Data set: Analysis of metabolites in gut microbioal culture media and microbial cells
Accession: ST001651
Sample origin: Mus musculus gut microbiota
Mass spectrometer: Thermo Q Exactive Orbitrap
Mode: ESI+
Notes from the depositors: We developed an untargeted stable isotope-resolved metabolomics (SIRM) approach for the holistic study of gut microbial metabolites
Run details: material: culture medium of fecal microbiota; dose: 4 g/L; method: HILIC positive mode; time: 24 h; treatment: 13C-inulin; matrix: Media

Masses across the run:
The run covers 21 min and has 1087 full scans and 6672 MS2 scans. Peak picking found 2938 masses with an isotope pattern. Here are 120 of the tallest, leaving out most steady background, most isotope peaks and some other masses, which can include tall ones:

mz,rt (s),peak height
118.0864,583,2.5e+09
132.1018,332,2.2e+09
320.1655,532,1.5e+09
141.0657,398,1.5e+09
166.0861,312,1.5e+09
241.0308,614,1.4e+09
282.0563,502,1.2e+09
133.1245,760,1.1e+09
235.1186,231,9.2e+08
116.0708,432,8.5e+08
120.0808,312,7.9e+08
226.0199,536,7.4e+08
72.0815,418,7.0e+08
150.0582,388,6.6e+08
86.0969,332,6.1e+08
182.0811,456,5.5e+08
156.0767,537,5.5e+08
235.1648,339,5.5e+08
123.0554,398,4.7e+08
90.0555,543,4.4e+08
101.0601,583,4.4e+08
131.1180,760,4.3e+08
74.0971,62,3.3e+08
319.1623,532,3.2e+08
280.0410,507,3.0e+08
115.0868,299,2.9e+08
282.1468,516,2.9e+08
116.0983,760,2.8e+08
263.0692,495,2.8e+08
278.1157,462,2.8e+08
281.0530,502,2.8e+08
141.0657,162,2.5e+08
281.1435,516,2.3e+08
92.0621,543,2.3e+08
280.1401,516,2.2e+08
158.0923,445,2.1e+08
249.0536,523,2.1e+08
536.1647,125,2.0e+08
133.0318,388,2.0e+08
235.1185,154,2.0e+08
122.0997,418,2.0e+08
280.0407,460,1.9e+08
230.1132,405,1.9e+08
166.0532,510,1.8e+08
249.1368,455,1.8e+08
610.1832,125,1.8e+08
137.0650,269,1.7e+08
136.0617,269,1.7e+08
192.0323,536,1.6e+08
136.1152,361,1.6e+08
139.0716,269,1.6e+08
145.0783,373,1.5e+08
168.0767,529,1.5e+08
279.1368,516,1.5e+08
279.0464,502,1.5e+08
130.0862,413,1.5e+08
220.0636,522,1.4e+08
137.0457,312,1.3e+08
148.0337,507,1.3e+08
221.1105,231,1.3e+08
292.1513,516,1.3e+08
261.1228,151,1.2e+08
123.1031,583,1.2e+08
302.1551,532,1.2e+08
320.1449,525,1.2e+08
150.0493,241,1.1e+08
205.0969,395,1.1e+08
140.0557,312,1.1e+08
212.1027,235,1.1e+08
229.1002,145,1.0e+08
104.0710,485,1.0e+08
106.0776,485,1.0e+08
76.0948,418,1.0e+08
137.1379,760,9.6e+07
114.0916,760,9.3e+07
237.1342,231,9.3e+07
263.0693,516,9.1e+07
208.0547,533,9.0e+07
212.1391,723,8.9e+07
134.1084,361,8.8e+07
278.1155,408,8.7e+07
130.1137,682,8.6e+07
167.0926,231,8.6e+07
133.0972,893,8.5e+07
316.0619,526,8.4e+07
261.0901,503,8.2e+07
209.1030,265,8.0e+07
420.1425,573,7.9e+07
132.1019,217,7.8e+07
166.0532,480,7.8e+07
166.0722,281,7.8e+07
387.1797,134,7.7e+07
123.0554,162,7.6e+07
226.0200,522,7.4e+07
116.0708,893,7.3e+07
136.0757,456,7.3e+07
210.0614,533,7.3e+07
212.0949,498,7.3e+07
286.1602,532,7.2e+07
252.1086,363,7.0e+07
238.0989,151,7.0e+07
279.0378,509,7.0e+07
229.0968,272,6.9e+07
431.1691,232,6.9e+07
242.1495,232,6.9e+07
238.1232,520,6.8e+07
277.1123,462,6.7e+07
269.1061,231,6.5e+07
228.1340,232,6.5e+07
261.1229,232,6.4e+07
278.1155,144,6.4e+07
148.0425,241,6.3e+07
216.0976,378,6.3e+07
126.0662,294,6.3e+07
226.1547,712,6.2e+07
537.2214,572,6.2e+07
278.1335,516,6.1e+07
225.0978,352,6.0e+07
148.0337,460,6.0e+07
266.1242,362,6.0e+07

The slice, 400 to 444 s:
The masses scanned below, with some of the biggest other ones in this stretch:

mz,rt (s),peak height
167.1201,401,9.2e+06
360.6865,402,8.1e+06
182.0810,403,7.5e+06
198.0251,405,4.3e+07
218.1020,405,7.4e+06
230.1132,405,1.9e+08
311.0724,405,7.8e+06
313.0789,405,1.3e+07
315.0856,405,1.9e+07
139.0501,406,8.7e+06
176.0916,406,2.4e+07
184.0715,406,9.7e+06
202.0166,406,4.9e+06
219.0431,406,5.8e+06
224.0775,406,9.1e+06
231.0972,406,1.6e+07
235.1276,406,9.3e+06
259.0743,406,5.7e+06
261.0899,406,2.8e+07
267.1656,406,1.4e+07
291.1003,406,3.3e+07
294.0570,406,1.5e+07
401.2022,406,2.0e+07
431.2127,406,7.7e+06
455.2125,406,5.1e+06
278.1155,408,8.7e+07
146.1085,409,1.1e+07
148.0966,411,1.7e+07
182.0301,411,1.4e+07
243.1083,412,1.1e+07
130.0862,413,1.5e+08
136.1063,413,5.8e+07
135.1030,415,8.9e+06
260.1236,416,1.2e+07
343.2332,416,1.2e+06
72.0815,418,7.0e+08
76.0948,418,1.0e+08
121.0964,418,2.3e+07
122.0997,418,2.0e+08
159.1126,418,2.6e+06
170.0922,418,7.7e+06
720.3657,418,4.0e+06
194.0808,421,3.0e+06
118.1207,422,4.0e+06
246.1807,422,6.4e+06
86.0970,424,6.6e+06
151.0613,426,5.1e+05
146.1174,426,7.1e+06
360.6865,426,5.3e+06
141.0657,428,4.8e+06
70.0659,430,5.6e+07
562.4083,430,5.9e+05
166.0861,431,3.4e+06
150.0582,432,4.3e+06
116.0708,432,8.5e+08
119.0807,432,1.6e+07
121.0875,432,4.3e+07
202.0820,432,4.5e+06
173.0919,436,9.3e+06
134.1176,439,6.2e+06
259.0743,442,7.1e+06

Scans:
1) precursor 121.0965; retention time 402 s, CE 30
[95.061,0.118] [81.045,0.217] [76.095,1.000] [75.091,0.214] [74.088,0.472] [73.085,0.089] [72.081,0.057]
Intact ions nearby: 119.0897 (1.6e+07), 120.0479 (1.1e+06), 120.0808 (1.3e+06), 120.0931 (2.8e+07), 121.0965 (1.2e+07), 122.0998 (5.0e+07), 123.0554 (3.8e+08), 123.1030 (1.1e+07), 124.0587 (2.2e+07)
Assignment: Low-mass fragments fit 72.081 C4H10N+.

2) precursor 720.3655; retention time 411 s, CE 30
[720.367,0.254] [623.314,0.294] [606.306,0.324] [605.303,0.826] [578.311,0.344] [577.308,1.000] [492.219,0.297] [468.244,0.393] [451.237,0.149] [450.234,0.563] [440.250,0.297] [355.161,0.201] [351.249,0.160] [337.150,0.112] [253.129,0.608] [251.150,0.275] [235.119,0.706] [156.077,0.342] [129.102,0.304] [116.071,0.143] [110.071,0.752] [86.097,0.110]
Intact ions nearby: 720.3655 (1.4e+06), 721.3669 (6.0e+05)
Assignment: Likely formula C32H49N9O10 ([M+H]+, ion C32H50N9O10+).
Peak assignments: m/z 86.097 C5H12N+ | m/z 110.071 C5H8N3+ | m/z 116.071 C5H10NO2+ | m/z 129.102 C6H13N2O+ | m/z 156.077 C6H10N3O2+ | m/z 577.308 C26H41N8O7+ | m/z 605.303 C27H41N8O8+ | m/z 623.314 C27H43N8O9+ (loss of C5H7NO) | m/z 720.367 precursor

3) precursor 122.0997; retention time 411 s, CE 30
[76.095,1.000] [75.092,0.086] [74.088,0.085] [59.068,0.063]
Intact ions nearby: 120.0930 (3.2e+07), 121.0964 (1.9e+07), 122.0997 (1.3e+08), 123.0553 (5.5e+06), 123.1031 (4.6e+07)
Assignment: Losses from the precursor: CH2O2 to 76.095.

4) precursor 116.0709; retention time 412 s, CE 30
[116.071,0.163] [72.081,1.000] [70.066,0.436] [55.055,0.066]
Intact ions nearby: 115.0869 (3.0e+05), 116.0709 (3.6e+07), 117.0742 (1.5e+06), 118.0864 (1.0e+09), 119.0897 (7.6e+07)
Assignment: Likely formula C5H9NO2 ([M+H]+, ion C5H10NO2+).
Structure candidates for C5H9NO2 [M+H]+, most likely first: Proline, O=C(O)C1CCCN1 31% | 2-imino-3-methylbutanoic acid, CC(C)C(=N)C(=O)O 5% | 2-iminopentanoic acid, CCCC(=N)C(=O)O 4% | other 60%
Peak assignments: m/z 55.055 C4H7+ (loss of CH3NO2) | m/z 70.066 C4H8N+ (loss of CH2O2) | m/z 72.081 C4H10N+ (loss of CO2) | m/z 116.071 precursor

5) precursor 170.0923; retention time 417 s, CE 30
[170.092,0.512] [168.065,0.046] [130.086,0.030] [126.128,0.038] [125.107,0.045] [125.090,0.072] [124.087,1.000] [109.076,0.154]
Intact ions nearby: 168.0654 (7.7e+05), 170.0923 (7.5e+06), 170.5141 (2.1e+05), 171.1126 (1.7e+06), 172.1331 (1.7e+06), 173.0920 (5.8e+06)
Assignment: Putatively 1-Methyl-L-histidine (C7H11N3O2, [M+H]+): Cn1cnc(CC(N)C(=O)O)c1 Ambiguous: 3-methylhistidine (Cn1cncc1CC(N)C(=O)O) fits too.
Peak assignments: m/z 109.076 C6H9N2+ (loss of CH3NO2) | m/z 124.087 C6H10N3+ (loss of CH2O2) | m/z 170.092 precursor

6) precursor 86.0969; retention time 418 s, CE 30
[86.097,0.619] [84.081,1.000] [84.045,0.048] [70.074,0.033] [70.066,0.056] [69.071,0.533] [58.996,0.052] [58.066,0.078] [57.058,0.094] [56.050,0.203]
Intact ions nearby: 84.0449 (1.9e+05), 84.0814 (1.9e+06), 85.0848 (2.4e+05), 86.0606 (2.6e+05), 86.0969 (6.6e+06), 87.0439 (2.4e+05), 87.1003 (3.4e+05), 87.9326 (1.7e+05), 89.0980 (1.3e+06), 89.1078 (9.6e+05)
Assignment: Likely formula C5H11N ([M+H]+, ion C5H12N+).

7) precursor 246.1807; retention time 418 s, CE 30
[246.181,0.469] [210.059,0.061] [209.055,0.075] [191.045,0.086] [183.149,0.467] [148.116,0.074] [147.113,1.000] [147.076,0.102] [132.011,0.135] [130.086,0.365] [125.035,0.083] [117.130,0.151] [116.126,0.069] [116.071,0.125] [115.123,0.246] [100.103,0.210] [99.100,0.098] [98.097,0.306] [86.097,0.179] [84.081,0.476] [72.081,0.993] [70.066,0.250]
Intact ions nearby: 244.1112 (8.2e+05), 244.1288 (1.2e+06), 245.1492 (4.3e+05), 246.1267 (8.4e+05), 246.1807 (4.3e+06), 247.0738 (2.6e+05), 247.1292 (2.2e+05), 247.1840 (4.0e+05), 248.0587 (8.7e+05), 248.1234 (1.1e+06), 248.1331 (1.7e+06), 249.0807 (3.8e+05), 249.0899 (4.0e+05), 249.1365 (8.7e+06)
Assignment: Likely formula C11H23N3O3 ([M+H]+, ion C11H24N3O3+).
Peak assignments: m/z 70.066 C4H8N+ | m/z 72.081 C4H10N+ | m/z 84.081 C5H10N+ | m/z 86.097 C5H12N+ | m/z 98.097 C6H12N+ | m/z 115.123 C6H15N2+ | m/z 116.071 C5H10NO2+ | m/z 125.035 C5H5N2O2+ | m/z 130.086 C6H12NO2+ | m/z 147.076 C5H11N2O3+ (loss of C6H13N) | m/z 147.113 C6H15N2O2+ (loss of C5H9NO) | m/z 183.149 C10H19N2O+ (loss of CH5NO2) | m/z 246.181 precursor

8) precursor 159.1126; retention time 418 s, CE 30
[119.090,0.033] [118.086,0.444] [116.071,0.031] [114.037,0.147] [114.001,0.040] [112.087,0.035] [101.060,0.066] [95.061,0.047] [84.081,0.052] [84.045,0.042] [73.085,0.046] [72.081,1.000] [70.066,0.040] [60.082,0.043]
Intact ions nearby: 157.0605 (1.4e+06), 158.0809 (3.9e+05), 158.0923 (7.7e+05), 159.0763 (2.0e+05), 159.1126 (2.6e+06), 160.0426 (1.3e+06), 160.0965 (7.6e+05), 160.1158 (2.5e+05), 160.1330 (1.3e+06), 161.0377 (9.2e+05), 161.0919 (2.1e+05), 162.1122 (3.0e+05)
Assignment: The ion is C7H15N2O2+. Class: Carboxylic acids and derivatives.
Peak assignments: m/z 60.082 C3H10N+ (loss of C4H5NO2) | m/z 70.066 C4H8N+ (loss of C3H7NO2) | m/z 72.081 C4H10N+ (loss of C3H5NO2) | m/z 84.045 C4H6NO+ (loss of C3H9NO) | m/z 84.081 C5H10N+ (loss of C2H5NO2) | m/z 95.061 C5H7N2+ | m/z 101.060 C5H9O2+ (loss of C2H6N2) | m/z 118.086 C5H12NO2+ (loss of C2H3N)

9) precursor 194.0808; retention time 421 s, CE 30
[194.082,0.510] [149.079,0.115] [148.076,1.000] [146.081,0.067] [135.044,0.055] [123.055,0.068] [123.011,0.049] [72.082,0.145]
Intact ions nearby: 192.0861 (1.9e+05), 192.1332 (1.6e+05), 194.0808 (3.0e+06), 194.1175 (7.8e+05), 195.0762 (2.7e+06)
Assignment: The ion is C10H12NO3+.
Peak assignments: m/z 135.044 C8H7O2+ (loss of C2H5NO) | m/z 148.076 C9H10NO+ (loss of CH2O2) | m/z 194.082 precursor

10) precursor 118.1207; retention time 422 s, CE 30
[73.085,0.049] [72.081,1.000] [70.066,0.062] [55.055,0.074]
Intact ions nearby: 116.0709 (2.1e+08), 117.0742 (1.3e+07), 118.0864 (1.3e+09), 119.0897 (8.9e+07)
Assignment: Low-mass fragments fit 72.081 C4H10N+. The spectrum may be mixed.

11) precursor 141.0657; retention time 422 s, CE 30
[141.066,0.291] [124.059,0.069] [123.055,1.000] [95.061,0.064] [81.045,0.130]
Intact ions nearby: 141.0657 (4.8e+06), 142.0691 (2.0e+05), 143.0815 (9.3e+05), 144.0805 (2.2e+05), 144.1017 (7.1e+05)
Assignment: [M+H]+ of C6H8N2O2; best candidate, uncertain: imidazole propionate, O=C(O)CCc1c[nH]cn1.
Structure candidates for C6H8N2O2 [M+H]+, most likely first: imidazole propionate, O=C(O)CCc1c[nH]cn1 53% | 2-(1,2-dihydropyrazin-2-yl)acetic acid, O=C(O)CC1C=NC=CN1 5% | other 42%
Peak assignments: m/z 81.045 C4H5N2+ (loss of C2H4O2) | m/z 95.061 C5H7N2+ (loss of CH2O2) | m/z 123.055 C6H7N2O+ (loss of H2O) | m/z 141.066 precursor

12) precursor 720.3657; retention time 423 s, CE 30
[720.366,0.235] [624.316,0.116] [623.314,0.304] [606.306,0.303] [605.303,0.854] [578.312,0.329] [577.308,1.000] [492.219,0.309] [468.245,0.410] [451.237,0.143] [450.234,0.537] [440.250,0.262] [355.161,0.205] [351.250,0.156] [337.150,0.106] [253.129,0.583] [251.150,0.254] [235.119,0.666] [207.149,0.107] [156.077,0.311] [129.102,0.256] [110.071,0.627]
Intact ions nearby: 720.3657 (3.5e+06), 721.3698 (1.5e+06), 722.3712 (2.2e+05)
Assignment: Likely formula C32H49N9O10 ([M+H]+, ion C32H50N9O10+).
Peak assignments: m/z 110.071 C5H8N3+ | m/z 129.102 C6H13N2O+ | m/z 156.077 C6H10N3O2+ | m/z 207.149 C12H19N2O+ | m/z 577.308 C26H41N8O7+ | m/z 605.303 C27H41N8O8+ | m/z 623.314 C27H43N8O9+ (loss of C5H7NO) | m/z 720.366 precursor

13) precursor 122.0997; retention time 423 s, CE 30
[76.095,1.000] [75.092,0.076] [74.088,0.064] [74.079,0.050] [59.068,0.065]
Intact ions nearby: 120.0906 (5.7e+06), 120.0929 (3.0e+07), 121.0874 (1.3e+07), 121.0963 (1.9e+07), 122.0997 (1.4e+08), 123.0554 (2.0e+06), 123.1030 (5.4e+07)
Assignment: Losses from the precursor: CH2O2 to 76.095.

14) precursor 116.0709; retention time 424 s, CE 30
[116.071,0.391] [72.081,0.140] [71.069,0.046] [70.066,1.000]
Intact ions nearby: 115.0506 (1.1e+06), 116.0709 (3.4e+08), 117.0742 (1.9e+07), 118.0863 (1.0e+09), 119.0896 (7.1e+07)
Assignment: The ion is C5H10NO2+. May be an in-source fragment.
Peak assignments: m/z 70.066 C4H8N+ (loss of CH2O2) | m/z 72.081 C4H10N+ (loss of CO2) | m/z 116.071 precursor

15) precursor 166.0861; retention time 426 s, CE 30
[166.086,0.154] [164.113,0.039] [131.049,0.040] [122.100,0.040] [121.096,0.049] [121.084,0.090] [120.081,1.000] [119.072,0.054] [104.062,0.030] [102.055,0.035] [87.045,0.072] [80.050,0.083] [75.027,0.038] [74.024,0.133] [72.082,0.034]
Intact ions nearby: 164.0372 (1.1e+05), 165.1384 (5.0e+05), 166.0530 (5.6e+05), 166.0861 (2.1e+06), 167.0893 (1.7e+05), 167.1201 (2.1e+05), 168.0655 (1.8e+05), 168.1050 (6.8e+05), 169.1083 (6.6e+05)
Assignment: The ion is C9H12NO2+.
Peak assignments: m/z 74.024 C2H4NO2+ (loss of C7H8) | m/z 80.050 C5H6N+ (loss of C4H6O2) | m/z 87.045 C4H7O2+ (loss of C5H5N) | m/z 120.081 C8H10N+ (loss of CH2O2) | m/z 131.049 C9H7O+ (loss of H2O + NH3) | m/z 166.086 precursor

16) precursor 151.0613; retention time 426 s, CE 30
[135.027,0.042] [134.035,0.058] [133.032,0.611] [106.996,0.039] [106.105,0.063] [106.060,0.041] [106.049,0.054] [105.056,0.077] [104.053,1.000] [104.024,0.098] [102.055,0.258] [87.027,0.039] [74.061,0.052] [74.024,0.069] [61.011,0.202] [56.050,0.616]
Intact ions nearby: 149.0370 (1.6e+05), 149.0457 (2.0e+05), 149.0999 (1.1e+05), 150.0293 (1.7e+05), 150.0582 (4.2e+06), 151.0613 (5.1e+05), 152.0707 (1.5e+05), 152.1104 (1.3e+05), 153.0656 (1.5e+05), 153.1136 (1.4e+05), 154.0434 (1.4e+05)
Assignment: Best ion formula, uncertain: C6H7N4O+. Some main peaks are unassigned, so the spectrum may be mixed.

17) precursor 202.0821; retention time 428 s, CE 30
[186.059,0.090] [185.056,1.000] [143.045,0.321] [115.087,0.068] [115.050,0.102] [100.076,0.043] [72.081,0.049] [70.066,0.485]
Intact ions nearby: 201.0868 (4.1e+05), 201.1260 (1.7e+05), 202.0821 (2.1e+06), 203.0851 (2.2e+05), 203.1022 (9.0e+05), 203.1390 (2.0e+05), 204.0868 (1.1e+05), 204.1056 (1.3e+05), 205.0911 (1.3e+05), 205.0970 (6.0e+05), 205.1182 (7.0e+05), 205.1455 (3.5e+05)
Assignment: The ion is C7H12N3O4+.
Peak assignments: m/z 70.066 C4H8N+ | m/z 72.081 C4H10N+ | m/z 100.076 C5H10NO+ | m/z 115.050 C4H7N2O2+ (loss of C3H5NO2) | m/z 115.087 C5H11N2O+ (loss of C2HNO3) | m/z 143.045 C5H7N2O3+ (loss of C2H5NO) | m/z 185.056 C7H9N2O4+ (loss of NH3)

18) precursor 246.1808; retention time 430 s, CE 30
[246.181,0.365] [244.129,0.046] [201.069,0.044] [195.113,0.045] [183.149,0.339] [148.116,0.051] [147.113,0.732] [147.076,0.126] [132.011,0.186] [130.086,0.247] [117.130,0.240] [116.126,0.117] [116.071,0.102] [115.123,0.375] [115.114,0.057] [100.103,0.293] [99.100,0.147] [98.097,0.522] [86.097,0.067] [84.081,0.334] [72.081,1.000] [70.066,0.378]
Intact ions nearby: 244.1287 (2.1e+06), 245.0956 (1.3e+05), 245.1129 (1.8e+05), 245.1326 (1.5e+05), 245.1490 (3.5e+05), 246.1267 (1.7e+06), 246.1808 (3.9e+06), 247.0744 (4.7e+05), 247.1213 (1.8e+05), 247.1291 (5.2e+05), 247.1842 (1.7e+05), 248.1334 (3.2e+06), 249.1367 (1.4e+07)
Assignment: Likely formula C11H23N3O3 ([M+H]+, ion C11H24N3O3+).
Peak assignments: m/z 70.066 C4H8N+ | m/z 72.081 C4H10N+ | m/z 84.081 C5H10N+ | m/z 86.097 C5H12N+ | m/z 98.097 C6H12N+ | m/z 115.123 C6H15N2+ | m/z 116.071 C5H10NO2+ | m/z 130.086 C6H12NO2+ | m/z 147.076 C5H11N2O3+ (loss of C6H13N) | m/z 147.113 C6H15N2O2+ (loss of C5H9NO) | m/z 183.149 C10H19N2O+ (loss of CH5NO2) | m/z 246.181 precursor

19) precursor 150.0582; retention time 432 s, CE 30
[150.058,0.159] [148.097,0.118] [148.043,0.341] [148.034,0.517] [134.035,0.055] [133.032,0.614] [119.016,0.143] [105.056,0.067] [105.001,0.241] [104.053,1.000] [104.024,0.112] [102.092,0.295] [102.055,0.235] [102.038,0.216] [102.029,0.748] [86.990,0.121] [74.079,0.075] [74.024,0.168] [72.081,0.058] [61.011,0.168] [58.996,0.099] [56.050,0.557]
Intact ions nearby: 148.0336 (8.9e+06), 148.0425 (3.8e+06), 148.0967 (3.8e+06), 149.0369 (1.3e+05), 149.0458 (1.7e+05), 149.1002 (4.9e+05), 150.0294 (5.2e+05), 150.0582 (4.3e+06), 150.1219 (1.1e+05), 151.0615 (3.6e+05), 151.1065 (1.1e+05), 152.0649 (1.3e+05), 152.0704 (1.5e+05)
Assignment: [M+H]+ of C5H11NO2S; best candidate, uncertain: Methionine, CSCCC(N)C(=O)O. The call may need more than this one scan.
Structure candidates for C5H11NO2S [M+H]+, most likely first: Methionine, CSCCC(N)C(=O)O 59% | other 41%
Peak assignments: m/z 56.050 C3H6N+ (loss of C2H6O2S) | m/z 58.996 C2H3S+ (loss of C3H9NO2) | m/z 61.011 C2H5S+ (loss of C3H7NO2) | m/z 72.081 C4H10N+ (loss of CH2O2S) | m/z 74.024 C2H4NO2+ (loss of C3H8S) | m/z 86.990 C3H3OS+ | m/z 102.038 C4H8NS+ (loss of CH4O2) | m/z 102.055 C4H8NO2+ (loss of CH4S) | m/z 102.092 C5H12NO+ (loss of OS) | m/z 104.053 C4H10NS+ (loss of CH2O2) | m/z 105.001 C3H5O2S+ (loss of C2H7N) | m/z 119.016 C4H7O2S+ (loss of CH5N) | m/z 133.032 C5H9O2S+ (loss of NH3) | m/z 150.058 precursor

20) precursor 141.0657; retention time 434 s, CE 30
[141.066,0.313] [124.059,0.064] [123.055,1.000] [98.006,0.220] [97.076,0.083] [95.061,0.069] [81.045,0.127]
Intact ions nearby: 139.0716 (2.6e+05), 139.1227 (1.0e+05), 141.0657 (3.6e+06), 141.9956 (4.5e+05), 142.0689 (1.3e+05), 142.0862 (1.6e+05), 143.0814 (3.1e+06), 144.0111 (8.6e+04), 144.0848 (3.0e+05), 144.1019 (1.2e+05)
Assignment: [M+H]+ of C6H8N2O2; best candidate, uncertain: imidazole propionate, O=C(O)CCc1c[nH]cn1.
Structure candidates for C6H8N2O2 [M+H]+, most likely first: imidazole propionate, O=C(O)CCc1c[nH]cn1 51% | 2-(1,2-dihydropyrazin-2-yl)acetic acid, O=C(O)CC1C=NC=CN1 5% | other 44%
Peak assignments: m/z 81.045 C4H5N2+ (loss of C2H4O2) | m/z 95.061 C5H7N2+ (loss of CH2O2) | m/z 97.076 C5H9N2+ (loss of CO2) | m/z 123.055 C6H7N2O+ (loss of H2O) | m/z 141.066 precursor

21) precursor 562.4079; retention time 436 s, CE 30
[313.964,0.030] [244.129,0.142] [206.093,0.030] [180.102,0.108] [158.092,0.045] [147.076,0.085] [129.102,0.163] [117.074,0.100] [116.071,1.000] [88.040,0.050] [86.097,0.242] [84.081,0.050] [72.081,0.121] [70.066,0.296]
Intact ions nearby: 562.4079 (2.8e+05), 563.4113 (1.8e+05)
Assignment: Low-mass fragments fit 147.076 C5H11N2O3+, 129.102 C6H13N2O+, 116.071 C5H10NO2+, 86.097 C5H12N+, 72.081 C4H10N+, 70.066 C4H8N+.

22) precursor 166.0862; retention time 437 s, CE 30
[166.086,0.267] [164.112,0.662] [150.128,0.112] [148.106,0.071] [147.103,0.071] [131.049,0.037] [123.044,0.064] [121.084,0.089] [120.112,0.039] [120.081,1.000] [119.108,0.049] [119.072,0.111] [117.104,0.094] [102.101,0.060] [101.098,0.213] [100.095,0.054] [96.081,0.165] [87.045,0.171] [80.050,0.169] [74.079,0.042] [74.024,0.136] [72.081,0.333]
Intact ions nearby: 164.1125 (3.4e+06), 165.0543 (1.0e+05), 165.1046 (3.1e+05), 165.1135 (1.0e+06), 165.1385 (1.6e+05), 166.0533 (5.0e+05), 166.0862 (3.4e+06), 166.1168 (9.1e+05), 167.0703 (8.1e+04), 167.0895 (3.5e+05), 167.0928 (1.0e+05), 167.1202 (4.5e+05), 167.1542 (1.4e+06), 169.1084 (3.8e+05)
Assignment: The ion is C9H12NO2+.
Structure candidates, most likely first: Cinnamic acid, O=C(O)C=Cc1ccccc1 as [M+NH4]+ 21% | Phenylalanine, NC(Cc1ccccc1)C(=O)O as [M+H]+ 6% | other 73%
Peak assignments: m/z 74.024 C2H4NO2+ (loss of C7H8) | m/z 80.050 C5H6N+ (loss of C4H6O2) | m/z 87.045 C4H7O2+ (loss of C5H5N) | m/z 96.081 C6H10N+ (loss of C3H2O2) | m/z 120.081 C8H10N+ (loss of CH2O2) | m/z 123.044 C7H7O2+ (loss of C2H5N) | m/z 166.086 precursor

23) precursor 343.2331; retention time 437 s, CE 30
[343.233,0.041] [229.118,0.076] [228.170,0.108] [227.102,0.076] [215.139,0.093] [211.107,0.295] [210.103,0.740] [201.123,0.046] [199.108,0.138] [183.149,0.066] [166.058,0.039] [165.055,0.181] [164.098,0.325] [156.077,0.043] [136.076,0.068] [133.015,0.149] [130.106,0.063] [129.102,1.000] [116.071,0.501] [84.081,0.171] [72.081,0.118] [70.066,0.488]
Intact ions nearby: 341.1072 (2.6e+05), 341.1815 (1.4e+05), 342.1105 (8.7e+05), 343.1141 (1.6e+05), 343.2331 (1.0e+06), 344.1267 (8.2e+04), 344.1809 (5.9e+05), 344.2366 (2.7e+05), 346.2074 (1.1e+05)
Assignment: Low-mass fragments fit 116.071 C5H10NO2+, 84.081 C5H10N+, 72.081 C4H10N+, 70.066 C4H8N+. Tentative formulas, best first: C16H31N4O4+ 0.27.

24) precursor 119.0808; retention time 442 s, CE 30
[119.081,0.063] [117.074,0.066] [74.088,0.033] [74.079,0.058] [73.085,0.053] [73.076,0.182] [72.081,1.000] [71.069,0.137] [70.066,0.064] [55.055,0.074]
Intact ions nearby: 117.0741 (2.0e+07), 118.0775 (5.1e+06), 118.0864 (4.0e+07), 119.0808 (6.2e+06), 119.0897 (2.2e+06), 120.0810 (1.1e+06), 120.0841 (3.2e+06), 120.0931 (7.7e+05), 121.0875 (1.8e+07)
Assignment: Losses from the precursor: CH2O2 to 73.076. Low-mass fragments fit 73.076 C3H9N2+, 72.081 C4H10N+, 70.066 C4H8N+.

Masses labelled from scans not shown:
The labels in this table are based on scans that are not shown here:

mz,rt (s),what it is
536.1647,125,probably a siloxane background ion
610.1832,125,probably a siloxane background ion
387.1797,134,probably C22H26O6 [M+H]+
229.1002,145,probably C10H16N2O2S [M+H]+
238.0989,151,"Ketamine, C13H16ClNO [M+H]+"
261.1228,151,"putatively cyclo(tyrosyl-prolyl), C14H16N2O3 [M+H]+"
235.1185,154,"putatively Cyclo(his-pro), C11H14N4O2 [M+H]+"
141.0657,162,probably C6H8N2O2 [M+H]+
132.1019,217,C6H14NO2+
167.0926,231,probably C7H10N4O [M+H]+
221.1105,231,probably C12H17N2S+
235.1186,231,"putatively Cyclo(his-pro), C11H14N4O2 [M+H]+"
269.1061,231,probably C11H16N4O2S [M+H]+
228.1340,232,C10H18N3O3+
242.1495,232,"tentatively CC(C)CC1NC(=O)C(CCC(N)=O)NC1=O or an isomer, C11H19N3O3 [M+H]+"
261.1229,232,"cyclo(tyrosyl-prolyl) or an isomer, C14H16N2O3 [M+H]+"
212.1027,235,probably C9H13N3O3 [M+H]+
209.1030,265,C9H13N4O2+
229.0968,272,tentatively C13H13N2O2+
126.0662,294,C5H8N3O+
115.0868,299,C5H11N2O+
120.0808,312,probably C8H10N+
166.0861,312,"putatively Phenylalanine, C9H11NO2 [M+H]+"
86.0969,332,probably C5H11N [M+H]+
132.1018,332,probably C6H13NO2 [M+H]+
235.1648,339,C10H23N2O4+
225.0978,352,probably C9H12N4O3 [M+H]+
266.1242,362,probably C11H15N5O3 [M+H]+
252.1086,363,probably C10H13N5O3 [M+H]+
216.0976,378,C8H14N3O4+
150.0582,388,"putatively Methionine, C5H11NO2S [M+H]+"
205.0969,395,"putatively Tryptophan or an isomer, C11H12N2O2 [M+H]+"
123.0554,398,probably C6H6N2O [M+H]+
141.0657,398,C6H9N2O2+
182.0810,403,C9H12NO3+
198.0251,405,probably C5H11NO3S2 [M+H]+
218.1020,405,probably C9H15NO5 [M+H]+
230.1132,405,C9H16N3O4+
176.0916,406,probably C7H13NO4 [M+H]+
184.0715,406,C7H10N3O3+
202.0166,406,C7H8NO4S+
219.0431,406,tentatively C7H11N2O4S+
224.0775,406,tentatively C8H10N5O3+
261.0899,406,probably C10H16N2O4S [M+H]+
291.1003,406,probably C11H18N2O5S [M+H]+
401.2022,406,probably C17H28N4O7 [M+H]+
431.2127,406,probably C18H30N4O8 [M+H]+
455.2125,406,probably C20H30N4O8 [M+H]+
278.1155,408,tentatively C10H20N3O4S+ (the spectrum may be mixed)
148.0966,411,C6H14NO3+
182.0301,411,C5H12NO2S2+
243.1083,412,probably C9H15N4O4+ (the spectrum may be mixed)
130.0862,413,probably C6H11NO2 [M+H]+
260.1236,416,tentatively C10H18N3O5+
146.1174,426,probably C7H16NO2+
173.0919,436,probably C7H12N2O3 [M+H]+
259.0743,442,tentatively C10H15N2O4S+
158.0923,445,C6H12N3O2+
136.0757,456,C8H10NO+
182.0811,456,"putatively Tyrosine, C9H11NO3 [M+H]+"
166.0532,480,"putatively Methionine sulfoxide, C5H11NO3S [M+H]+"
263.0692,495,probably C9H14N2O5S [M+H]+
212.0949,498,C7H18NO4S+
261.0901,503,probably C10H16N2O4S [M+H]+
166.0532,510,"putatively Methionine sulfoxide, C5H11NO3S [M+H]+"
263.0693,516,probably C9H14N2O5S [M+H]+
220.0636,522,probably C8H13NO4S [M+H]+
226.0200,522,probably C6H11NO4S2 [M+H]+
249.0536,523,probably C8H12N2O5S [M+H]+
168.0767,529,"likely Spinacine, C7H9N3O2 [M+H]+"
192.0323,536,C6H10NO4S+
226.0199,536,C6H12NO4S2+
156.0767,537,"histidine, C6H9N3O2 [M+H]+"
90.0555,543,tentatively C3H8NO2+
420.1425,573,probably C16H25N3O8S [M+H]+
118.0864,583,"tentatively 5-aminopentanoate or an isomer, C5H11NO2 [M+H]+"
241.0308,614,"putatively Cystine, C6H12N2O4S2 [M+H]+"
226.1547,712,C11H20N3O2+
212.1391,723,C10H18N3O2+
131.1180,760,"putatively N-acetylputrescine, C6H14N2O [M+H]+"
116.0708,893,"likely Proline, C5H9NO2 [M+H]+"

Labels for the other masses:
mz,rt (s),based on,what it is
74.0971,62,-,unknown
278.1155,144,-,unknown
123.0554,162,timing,probably [M+H-H2O]+ of the molecule that gives 141.0657 (C6H8N2O2)
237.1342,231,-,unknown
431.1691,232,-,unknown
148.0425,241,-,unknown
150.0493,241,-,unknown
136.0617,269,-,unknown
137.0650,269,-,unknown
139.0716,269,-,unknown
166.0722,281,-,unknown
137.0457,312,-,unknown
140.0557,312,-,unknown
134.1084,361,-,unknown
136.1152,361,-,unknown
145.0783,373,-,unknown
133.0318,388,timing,probably [M+H-NH3]+ of the molecule that gives 150.0582 (putatively Methionine)
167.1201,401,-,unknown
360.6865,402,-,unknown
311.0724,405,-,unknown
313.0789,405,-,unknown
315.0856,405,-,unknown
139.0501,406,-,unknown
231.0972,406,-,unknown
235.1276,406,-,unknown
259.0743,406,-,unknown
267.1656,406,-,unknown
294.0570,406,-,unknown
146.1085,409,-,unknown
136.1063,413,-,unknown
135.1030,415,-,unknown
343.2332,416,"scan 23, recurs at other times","unknown (perhaps background, or a peak's tail)"
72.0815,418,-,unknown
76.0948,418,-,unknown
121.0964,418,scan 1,unknown
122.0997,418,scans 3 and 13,unknown
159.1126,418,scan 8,C7H15N2O2+
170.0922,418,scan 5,"putatively 1-Methyl-L-histidine or an isomer, C7H11N3O2 [M+H]+"
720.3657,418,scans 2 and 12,probably C32H49N9O10 [M+H]+
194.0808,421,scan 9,C10H12NO3+
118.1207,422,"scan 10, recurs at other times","unknown (perhaps background, or a peak's tail)"
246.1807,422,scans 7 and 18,probably C11H23N3O3 [M+H]+
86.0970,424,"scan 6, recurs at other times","probably C5H11N [M+H]+ (perhaps background, or a peak's tail)"
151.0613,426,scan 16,tentatively C6H7N4O+ (the spectrum may be mixed)
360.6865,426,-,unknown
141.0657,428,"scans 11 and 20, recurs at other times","tentatively imidazole propionate, C6H8N2O2 [M+H]+ (perhaps background, or a peak's tail)"
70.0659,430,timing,probably an in-source fragment of the molecule that gives 116.0708 (C5H9NO2)
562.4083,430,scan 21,unknown
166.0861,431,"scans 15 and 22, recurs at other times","C9H12NO2+ (perhaps background, or a peak's tail)"
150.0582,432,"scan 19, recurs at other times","tentatively Methionine, C5H11NO2S [M+H]+ (perhaps background, or a peak's tail)"
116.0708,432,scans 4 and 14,probably C5H9NO2 [M+H]+
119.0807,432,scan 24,unknown
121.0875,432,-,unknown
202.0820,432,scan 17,C7H12N3O4+
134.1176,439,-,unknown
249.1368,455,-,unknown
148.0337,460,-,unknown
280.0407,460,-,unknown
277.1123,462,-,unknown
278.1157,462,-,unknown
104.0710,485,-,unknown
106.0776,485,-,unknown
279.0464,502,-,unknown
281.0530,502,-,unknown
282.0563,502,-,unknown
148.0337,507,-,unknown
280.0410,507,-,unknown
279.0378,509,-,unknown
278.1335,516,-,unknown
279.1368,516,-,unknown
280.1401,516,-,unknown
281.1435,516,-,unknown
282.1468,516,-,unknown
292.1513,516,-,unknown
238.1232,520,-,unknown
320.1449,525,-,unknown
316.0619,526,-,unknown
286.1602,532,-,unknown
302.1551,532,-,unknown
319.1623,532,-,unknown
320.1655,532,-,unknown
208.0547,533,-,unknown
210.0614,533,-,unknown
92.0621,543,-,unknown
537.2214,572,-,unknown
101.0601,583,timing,probably [M+H-NH3]+ of the molecule that gives 118.0864 (tentatively 5-aminopentanoate or an isomer)
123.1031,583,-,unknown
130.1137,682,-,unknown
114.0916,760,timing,probably [M+H-NH3]+ of the molecule that gives 131.1180 (putatively N-acetylputrescine)
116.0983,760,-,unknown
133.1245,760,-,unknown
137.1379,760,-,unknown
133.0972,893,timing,probably [M+NH4]+ of the molecule that gives 116.0708 (likely Proline)

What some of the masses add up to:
- At 162 s, 2 masses probably come from one molecule, C6H8N2O2: 141.0657 [M+H]+ and 123.0554 [M+H-H2O]+.
- At 388 s, 2 masses probably come from one molecule, putatively Methionine (C5H11NO2S): 150.0582 [M+H]+ and 133.0318 [M+H-NH3]+.
- At 432 s, 2 masses probably come from one molecule, C5H9NO2: 116.0708 [M+H]+ and 70.0659 fragment.
- At 583 s, 2 masses probably come from one molecule, tentatively 5-aminopentanoate or an isomer (C5H11NO2): 118.0864 [M+H]+ and 101.0601 [M+H-NH3]+.
- At 760 s, 2 masses probably come from one molecule, putatively N-acetylputrescine (C6H14N2O): 131.1180 [M+H]+ and 114.0916 [M+H-NH3]+.
- At 893 s, 2 masses probably come from one molecule, likely Proline (C5H9NO2): 116.0708 [M+H]+ and 133.0972 [M+NH4]+.